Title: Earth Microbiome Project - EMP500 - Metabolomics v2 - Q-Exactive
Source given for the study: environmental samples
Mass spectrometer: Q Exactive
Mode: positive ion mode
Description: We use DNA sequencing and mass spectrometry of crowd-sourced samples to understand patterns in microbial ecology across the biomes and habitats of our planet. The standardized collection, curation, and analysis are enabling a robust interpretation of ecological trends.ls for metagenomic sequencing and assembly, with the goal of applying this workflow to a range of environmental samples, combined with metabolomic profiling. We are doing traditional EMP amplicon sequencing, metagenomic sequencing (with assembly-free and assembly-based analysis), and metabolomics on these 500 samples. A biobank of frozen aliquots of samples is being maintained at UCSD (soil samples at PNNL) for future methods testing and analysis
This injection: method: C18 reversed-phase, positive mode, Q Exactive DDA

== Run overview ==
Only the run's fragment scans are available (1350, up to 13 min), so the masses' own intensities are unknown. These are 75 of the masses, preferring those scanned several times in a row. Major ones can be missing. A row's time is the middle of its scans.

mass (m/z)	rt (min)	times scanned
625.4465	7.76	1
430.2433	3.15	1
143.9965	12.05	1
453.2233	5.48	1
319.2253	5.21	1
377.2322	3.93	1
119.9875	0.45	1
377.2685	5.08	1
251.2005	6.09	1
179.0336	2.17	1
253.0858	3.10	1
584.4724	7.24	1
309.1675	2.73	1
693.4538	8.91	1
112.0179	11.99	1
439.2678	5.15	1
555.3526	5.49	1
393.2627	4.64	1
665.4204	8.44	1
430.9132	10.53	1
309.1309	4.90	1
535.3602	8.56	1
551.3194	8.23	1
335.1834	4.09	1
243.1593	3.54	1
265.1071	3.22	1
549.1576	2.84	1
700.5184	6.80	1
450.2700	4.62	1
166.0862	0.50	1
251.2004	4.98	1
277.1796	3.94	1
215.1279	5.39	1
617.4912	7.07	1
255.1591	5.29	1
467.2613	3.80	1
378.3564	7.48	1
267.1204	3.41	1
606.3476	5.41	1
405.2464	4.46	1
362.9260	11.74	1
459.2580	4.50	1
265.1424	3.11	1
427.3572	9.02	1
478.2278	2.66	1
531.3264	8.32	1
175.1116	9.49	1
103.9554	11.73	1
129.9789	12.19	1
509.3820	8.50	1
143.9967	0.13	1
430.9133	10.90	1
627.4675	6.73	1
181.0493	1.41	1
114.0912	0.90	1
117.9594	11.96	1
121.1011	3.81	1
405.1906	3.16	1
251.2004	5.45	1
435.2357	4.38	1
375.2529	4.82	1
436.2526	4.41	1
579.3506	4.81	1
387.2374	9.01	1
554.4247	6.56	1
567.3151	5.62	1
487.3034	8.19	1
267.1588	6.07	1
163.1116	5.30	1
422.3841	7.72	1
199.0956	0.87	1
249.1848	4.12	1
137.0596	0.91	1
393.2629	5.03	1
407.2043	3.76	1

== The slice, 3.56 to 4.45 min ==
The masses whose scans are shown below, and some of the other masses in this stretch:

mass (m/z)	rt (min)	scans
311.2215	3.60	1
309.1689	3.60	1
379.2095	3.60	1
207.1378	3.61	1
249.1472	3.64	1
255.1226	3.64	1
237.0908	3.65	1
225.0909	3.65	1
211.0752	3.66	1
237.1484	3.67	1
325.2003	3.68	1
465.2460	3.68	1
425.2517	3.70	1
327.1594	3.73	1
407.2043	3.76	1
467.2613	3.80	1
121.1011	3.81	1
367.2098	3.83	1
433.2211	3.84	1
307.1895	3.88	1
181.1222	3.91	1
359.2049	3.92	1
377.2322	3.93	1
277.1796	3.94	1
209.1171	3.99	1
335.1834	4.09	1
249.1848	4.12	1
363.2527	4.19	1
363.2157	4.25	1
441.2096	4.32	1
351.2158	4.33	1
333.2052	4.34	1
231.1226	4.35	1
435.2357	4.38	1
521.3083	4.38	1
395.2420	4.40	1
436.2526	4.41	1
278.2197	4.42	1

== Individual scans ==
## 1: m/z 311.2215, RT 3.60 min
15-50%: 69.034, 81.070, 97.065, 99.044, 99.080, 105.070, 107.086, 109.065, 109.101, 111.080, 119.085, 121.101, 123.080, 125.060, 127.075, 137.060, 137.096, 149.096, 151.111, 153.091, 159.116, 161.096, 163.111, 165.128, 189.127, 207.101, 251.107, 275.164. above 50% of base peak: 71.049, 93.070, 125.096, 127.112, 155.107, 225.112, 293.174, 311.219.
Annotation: Tentative formulas, best first: C18H31O4+, score 0.84. Under C18H31O4+: assigned ions: 225.112 C12H17O4+, 165.128 C11H17O+, 163.111 C11H15O+, 161.096 C11H13O+, 159.116 C12H15+, 155.107 C9H15O2+, 153.091 C9H13O2+, 151.111 C10H15O+, 149.096 C10H13O+, 137.096 C9H13O+, 137.060 C8H9O2+, 127.112 C8H15O+, 127.075 C7H11O2+, 125.096 C8H13O+, 125.060 C7H9O2+, 123.080 C8H11O+, 119.085 C9H11+, 111.080 C7H11O+, 109.101 C8H13+, 109.065 C7H9O+, 107.086 C8H11+, 105.070 C8H9+, 99.080 C6H11O+, 99.044 C5H7O2+, 97.065 C6H9O+, 93.070 C7H9+, 81.070 C6H9+, 71.049 C4H7O+, 69.034 C4H5O+. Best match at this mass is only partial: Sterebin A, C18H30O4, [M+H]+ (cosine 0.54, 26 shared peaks).

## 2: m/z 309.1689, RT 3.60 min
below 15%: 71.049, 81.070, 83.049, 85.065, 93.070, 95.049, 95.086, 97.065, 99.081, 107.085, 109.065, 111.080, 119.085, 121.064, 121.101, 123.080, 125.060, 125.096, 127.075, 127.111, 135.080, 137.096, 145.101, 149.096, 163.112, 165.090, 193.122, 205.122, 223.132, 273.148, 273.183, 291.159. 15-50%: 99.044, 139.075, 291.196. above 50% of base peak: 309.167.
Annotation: Neutral losses: H2O to 291.159, 2 H2O to 273.148, C6H10O4 to 163.112. Low-mass fragments fit 163.112 C11H15O+, 149.096 C10H13O+, 145.101 C11H13+, 139.075 C8H11O2+, 137.096 C9H13O+, 135.080 C9H11O+, 127.111 C8H15O+, 127.075 C7H11O2+, 125.096 C8H13O+, 125.060 C7H9O2+, 123.080 C8H11O+, 121.064 C8H9O+, 119.085 C9H11+, 111.080 C7H11O+, 109.065 C7H9O+, 107.085 C8H11+, 99.081 C6H11O+, 99.044 C5H7O2+, 97.065 C6H9O+, 95.086 C7H11+, 95.049 C6H7O+, 93.070 C7H9+, 85.065 C5H9O+, 83.049 C5H7O+, 81.070 C6H9+, 71.049 C4H7O+. No confident formula. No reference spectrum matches.

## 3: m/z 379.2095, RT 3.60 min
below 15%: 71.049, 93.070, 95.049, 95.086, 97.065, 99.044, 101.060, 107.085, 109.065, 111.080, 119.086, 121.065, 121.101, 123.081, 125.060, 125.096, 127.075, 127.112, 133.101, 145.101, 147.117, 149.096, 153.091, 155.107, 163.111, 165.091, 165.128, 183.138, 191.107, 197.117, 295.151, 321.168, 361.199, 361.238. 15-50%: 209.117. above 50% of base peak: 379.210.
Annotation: Tentative composition C19H32NaO6+. Another ion of the same compound would help confirm this. Confidence 0.59.
Peak assignments:
- 379.210 = C19H32NaO6+ precursor
- 361.199 = C19H30NaO5+
- 295.151 = C14H24NaO5+
- 209.117 = C12H17O3+
- 197.117 = C11H17O3+
- 191.107 = C12H15O2+
- 183.138 = C11H19O2+
- 165.128 = C11H17O+
- 165.091 = C10H13O2+
- 163.111 = C11H15O+
- 155.107 = C9H15O2+
- 153.091 = C9H13O2+
- 149.096 = C10H13O+
- 147.117 = C11H15+
- 145.101 = C11H13+
- 133.101 = C10H13+
- 127.112 = C8H15O+
- 127.075 = C7H11O2+
- 125.096 = C8H13O+
- 125.060 = C7H9O2+
- 123.081 = C8H11O+
- 121.065 = C8H9O+
- 119.086 = C9H11+
- 111.080 = C7H11O+
- 109.065 = C7H9O+
- 107.085 = C8H11+
- 101.060 = C5H9O2+
- 99.044 = C5H7O2+
- 97.065 = C6H9O+
- 95.086 = C7H11+
- 95.049 = C6H7O+
- 93.070 = C7H9+
- 71.049 = C4H7O+

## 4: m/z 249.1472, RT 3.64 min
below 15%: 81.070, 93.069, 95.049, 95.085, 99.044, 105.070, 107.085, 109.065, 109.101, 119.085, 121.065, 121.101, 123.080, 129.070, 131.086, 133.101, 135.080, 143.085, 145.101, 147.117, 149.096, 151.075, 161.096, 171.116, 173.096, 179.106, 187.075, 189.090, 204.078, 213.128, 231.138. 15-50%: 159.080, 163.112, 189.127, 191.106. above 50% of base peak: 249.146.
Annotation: Neutral losses: H2O to 231.138, C2H4O2 to 189.127. Low-mass fragments fit 171.116 C13H15+, 163.112 C11H15O+, 149.096 C10H13O+, 147.117 C11H15+, 145.101 C11H13+, 143.085 C11H11+, 135.080 C9H11O+, 133.101 C10H13+, 131.086 C10H11+, 129.070 C10H9+, 123.080 C8H11O+, 121.065 C8H9O+, 119.085 C9H11+, 109.101 C8H13+, 109.065 C7H9O+, 107.085 C8H11+, 105.070 C8H9+, 99.044 C5H7O2+, 95.085 C7H11+, 95.049 C6H7O+, 93.069 C7H9+, 81.070 C6H9+. No confident formula. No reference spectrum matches.

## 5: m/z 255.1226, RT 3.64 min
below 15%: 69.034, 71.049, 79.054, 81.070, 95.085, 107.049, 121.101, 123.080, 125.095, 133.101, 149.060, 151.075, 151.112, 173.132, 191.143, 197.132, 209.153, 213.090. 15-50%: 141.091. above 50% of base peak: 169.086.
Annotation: Likely formula C13H18O5 ([M+H]+, ion C13H19O5+). Confidence 0.85.
Peak assignments:
- 169.086 = C9H13O3+
- 151.075 = C9H11O2+
- 141.091 = C8H13O2+
- 123.080 = C8H11O+
- 95.085 = C7H11+
- 69.034 = C4H5O+

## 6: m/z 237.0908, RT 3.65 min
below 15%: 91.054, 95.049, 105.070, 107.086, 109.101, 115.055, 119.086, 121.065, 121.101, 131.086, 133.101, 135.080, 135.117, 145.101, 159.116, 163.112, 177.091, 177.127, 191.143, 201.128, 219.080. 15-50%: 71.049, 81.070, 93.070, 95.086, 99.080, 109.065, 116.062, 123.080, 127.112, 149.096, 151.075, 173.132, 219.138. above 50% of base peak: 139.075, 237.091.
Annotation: Tentative composition C16H13O2+.

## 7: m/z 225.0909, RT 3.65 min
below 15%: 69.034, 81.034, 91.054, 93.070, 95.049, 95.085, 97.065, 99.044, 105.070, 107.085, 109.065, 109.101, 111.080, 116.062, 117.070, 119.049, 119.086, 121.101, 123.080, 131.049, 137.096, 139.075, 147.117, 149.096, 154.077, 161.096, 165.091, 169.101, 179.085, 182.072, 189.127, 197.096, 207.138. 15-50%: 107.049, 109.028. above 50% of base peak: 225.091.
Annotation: Likely formula C15H12O2 ([M+H]+, ion C15H13O2+). Confidence 0.87.
Peak assignments:
- 225.091 = C15H13O2+ precursor
- 197.096 = C14H13O+
- 182.072 = C13H10O+•
- 179.085 = C14H11+
- 169.101 = C13H13+
- 154.077 = C12H10+•
- 131.049 = C9H7O+
- 119.049 = C8H7O+
- 117.070 = C9H9+
- 116.062 = C9H8+•
- 109.065 = C7H9O+
- 109.028 = C6H5O2+
- 107.049 = C7H7O+
- 105.070 = C8H9+
- 99.044 = C5H7O2+
- 95.049 = C6H7O+
- 93.070 = C7H9+
- 91.054 = C7H7+
- 81.034 = C5H5O+
- 69.034 = C4H5O+

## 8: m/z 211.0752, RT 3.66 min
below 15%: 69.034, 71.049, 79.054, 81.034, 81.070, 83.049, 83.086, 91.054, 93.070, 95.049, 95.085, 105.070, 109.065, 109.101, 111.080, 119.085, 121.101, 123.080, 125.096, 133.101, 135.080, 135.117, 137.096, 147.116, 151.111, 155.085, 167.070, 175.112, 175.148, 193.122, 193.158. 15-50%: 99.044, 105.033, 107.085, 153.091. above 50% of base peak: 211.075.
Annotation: Likely formula C14H10O2 ([M+H]+, ion C14H11O2+).

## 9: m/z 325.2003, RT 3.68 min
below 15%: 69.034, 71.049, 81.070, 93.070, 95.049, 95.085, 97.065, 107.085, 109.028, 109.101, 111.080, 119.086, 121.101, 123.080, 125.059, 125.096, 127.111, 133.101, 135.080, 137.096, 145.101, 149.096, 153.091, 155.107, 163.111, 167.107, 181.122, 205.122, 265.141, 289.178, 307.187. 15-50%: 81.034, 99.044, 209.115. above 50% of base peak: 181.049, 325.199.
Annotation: Low-mass fragments fit 167.107 C10H15O2+, 155.107 C9H15O2+, 153.091 C9H13O2+, 149.096 C10H13O+, 137.096 C9H13O+, 135.080 C9H11O+, 133.101 C10H13+, 127.111 C8H15O+, 125.096 C8H13O+, 125.059 C7H9O2+, 123.080 C8H11O+, 119.086 C9H11+, 111.080 C7H11O+, 109.101 C8H13+, 109.028 C6H5O2+, 107.085 C8H11+, 99.044 C5H7O2+, 97.065 C6H9O+, 95.085 C7H11+, 95.049 C6H7O+, 93.070 C7H9+, 81.070 C6H9+, 81.034 C5H5O+, 71.049 C4H7O+, 69.034 C4H5O+. No confident formula. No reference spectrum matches.

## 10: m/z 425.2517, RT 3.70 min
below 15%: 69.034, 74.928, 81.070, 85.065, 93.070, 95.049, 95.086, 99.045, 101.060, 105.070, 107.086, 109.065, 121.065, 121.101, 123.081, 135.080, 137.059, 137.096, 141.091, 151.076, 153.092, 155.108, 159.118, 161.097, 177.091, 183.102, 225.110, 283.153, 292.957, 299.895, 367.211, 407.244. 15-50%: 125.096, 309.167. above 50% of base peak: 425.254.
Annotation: Low-mass fragments fit 137.096 C9H13O+, 135.080 C9H11O+, 125.096 C8H13O+, 123.081 C8H11O+, 109.065 C7H9O+, 107.086 C8H11+, 99.045 C5H7O2+, 95.086 C7H11+, 95.049 C6H7O+, 93.070 C7H9+, 85.065 C5H9O+, 81.070 C6H9+, 69.034 C4H5O+. Tentative formulas, best first: C21H38NaO7+, score 0.11. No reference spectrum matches.

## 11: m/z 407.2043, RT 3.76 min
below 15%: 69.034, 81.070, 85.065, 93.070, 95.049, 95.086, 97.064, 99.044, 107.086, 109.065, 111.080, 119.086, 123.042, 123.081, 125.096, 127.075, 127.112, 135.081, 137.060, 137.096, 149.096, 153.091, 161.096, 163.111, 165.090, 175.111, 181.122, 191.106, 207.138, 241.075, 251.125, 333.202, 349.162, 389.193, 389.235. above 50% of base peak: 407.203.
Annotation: Tentative composition C20H32NaO7+. Confidence 0.51.
Peak assignments:
- 407.203 = C20H32NaO7+ precursor
- 389.193 = C20H30NaO6+
- 349.162 = C17H26NaO6+
- 251.125 = C12H20NaO4+
- 207.138 = C13H19O2+
- 191.106 = C12H15O2+
- 181.122 = C11H17O2+
- 175.111 = C12H15O+
- 165.090 = C10H13O2+
- 163.111 = C11H15O+
- 161.096 = C11H13O+
- 153.091 = C9H13O2+
- 149.096 = C10H13O+
- 137.096 = C9H13O+
- 137.060 = C8H9O2+
- 135.081 = C9H11O+
- 127.112 = C8H15O+
- 127.075 = C7H11O2+
- 125.096 = C8H13O+
- 123.081 = C8H11O+
- 123.042 = C5H8NaO2+
- 119.086 = C9H11+
- 111.080 = C7H11O+
- 109.065 = C7H9O+
- 107.086 = C8H11+
- 99.044 = C5H7O2+
- 97.064 = C6H9O+
- 95.086 = C7H11+
- 95.049 = C6H7O+
- 93.070 = C7H9+
- 85.065 = C5H9O+
- 81.070 = C6H9+
- 69.034 = C4H5O+

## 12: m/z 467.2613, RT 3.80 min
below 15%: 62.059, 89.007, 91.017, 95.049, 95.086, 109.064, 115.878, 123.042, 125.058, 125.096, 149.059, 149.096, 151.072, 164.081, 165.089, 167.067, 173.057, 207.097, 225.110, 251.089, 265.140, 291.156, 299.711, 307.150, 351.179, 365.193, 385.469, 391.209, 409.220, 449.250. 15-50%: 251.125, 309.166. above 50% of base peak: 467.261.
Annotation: Likely formula C23H40O8 ([M+Na]+, ion C23H40NaO8+). This scan alone may not settle the call. Confidence 0.87.
Peak assignments:
- 467.261 = C23H40NaO8+ precursor
- 449.250 = C23H38NaO7+
- 409.220 = C20H34NaO7+
- 391.209 = C20H32NaO6+
- 365.193 = C18H30NaO6+
- 309.166 = C15H26NaO5+
- 291.156 = C15H24NaO4+
- 265.140 = C13H22NaO4+
- 251.125 = C12H20NaO4+
- 251.089 = C11H16NaO5+
- 225.110 = C10H18NaO4+
- 173.057 = C9H10NaO2+
- 167.067 = C7H12NaO3+
- 165.089 = C8H14NaO2+
- 151.072 = C7H12NaO2+
- 149.096 = C10H13O+
- 125.096 = C8H13O+
- 123.042 = C5H8NaO2+
- 109.064 = C7H9O+
- 95.086 = C7H11+
- 95.049 = C6H7O+

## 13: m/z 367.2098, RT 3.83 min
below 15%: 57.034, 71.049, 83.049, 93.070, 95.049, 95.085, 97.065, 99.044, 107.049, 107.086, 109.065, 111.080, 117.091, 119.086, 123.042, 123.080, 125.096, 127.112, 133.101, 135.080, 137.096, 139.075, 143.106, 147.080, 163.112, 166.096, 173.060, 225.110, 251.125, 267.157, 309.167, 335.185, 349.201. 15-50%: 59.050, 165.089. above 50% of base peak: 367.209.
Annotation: Neutral losses: CH4O to 335.185. Low-mass fragments fit 163.112 C11H15O+, 143.106 C8H15O2+, 139.075 C8H11O2+, 137.096 C9H13O+, 135.080 C9H11O+, 133.101 C10H13+, 127.112 C8H15O+, 125.096 C8H13O+, 123.080 C8H11O+, 119.086 C9H11+, 117.091 C6H13O2+, 111.080 C7H11O+, 109.065 C7H9O+, 107.086 C8H11+, 107.049 C7H7O+, 99.044 C5H7O2+, 97.065 C6H9O+, 95.085 C7H11+, 95.049 C6H7O+, 93.070 C7H9+, 83.049 C5H7O+, 71.049 C4H7O+, 59.050 C3H7O+, 57.034 C3H5O+. Tentative formulas, best first: C18H32NaO6+, score 0.21. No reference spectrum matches.

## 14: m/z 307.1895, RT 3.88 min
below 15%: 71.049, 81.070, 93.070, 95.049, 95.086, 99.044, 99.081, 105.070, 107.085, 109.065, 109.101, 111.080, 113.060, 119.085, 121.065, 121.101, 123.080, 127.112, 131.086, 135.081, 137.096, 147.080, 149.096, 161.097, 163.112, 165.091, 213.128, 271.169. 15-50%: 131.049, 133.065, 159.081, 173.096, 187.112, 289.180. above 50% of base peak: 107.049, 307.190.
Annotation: Tentative composition C18H27O4+. Confidence 0.51.
Peak assignments:
- 307.190 = C18H27O4+ precursor
- 289.180 = C18H25O3+
- 271.169 = C18H23O2+
- 213.128 = C15H17O+
- 187.112 = C13H15O+
- 173.096 = C12H13O+
- 165.091 = C10H13O2+
- 163.112 = C11H15O+
- 161.097 = C11H13O+
- 159.081 = C11H11O+
- 149.096 = C10H13O+
- 147.080 = C10H11O+
- 137.096 = C9H13O+
- 135.081 = C9H11O+
- 133.065 = C9H9O+
- 131.086 = C10H11+
- 131.049 = C9H7O+
- 127.112 = C8H15O+
- 123.080 = C8H11O+
- 121.065 = C8H9O+
- 119.085 = C9H11+
- 113.060 = C6H9O2+
- 111.080 = C7H11O+
- 109.101 = C8H13+
- 109.065 = C7H9O+
- 107.085 = C8H11+
- 107.049 = C7H7O+
- 105.070 = C8H9+
- 99.081 = C6H11O+
- 99.044 = C5H7O2+
- 95.086 = C7H11+
- 95.049 = C6H7O+
- 93.070 = C7H9+
- 81.070 = C6H9+
- 71.049 = C4H7O+

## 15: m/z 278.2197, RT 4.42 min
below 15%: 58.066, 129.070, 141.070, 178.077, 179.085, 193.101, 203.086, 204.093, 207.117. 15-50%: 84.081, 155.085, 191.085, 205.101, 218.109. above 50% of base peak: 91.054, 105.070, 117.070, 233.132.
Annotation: Low-mass fragments fit 84.081 C5H10N+, 58.066 C3H8N+. Commonly read as 84.081 (lysine or pipecolate immonium), though other structures fit. No confident formula. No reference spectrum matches.

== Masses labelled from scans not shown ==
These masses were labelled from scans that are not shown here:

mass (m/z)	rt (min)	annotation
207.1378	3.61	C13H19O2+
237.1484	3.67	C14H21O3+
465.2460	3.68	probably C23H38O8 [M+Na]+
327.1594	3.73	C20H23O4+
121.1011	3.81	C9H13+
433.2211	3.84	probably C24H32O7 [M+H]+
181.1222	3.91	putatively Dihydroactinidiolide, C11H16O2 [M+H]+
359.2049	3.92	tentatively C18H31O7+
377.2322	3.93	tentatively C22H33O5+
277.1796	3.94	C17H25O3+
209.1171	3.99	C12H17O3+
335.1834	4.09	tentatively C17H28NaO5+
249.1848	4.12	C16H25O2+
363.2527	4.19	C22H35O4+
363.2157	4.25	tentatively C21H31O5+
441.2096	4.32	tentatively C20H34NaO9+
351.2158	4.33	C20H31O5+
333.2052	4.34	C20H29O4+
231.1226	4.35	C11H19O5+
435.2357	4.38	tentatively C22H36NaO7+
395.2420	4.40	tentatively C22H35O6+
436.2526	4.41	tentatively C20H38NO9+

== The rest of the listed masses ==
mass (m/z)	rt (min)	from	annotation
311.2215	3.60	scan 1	not assigned
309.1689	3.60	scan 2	not assigned
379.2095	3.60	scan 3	tentatively C19H32NaO6+
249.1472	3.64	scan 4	not assigned
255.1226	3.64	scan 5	probably C13H18O5 [M+H]+
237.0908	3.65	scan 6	tentatively C16H13O2+
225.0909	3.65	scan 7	probably C15H12O2 [M+H]+
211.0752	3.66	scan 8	probably C14H10O2 [M+H]+
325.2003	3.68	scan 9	not assigned
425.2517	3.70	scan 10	not assigned
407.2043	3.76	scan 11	tentatively C20H32NaO7+
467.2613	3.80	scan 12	probably C23H40O8 [M+Na]+
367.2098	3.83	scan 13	not assigned
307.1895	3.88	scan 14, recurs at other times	tentatively C18H27O4+ (perhaps background, or a peak's tail)
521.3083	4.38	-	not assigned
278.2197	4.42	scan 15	not assigned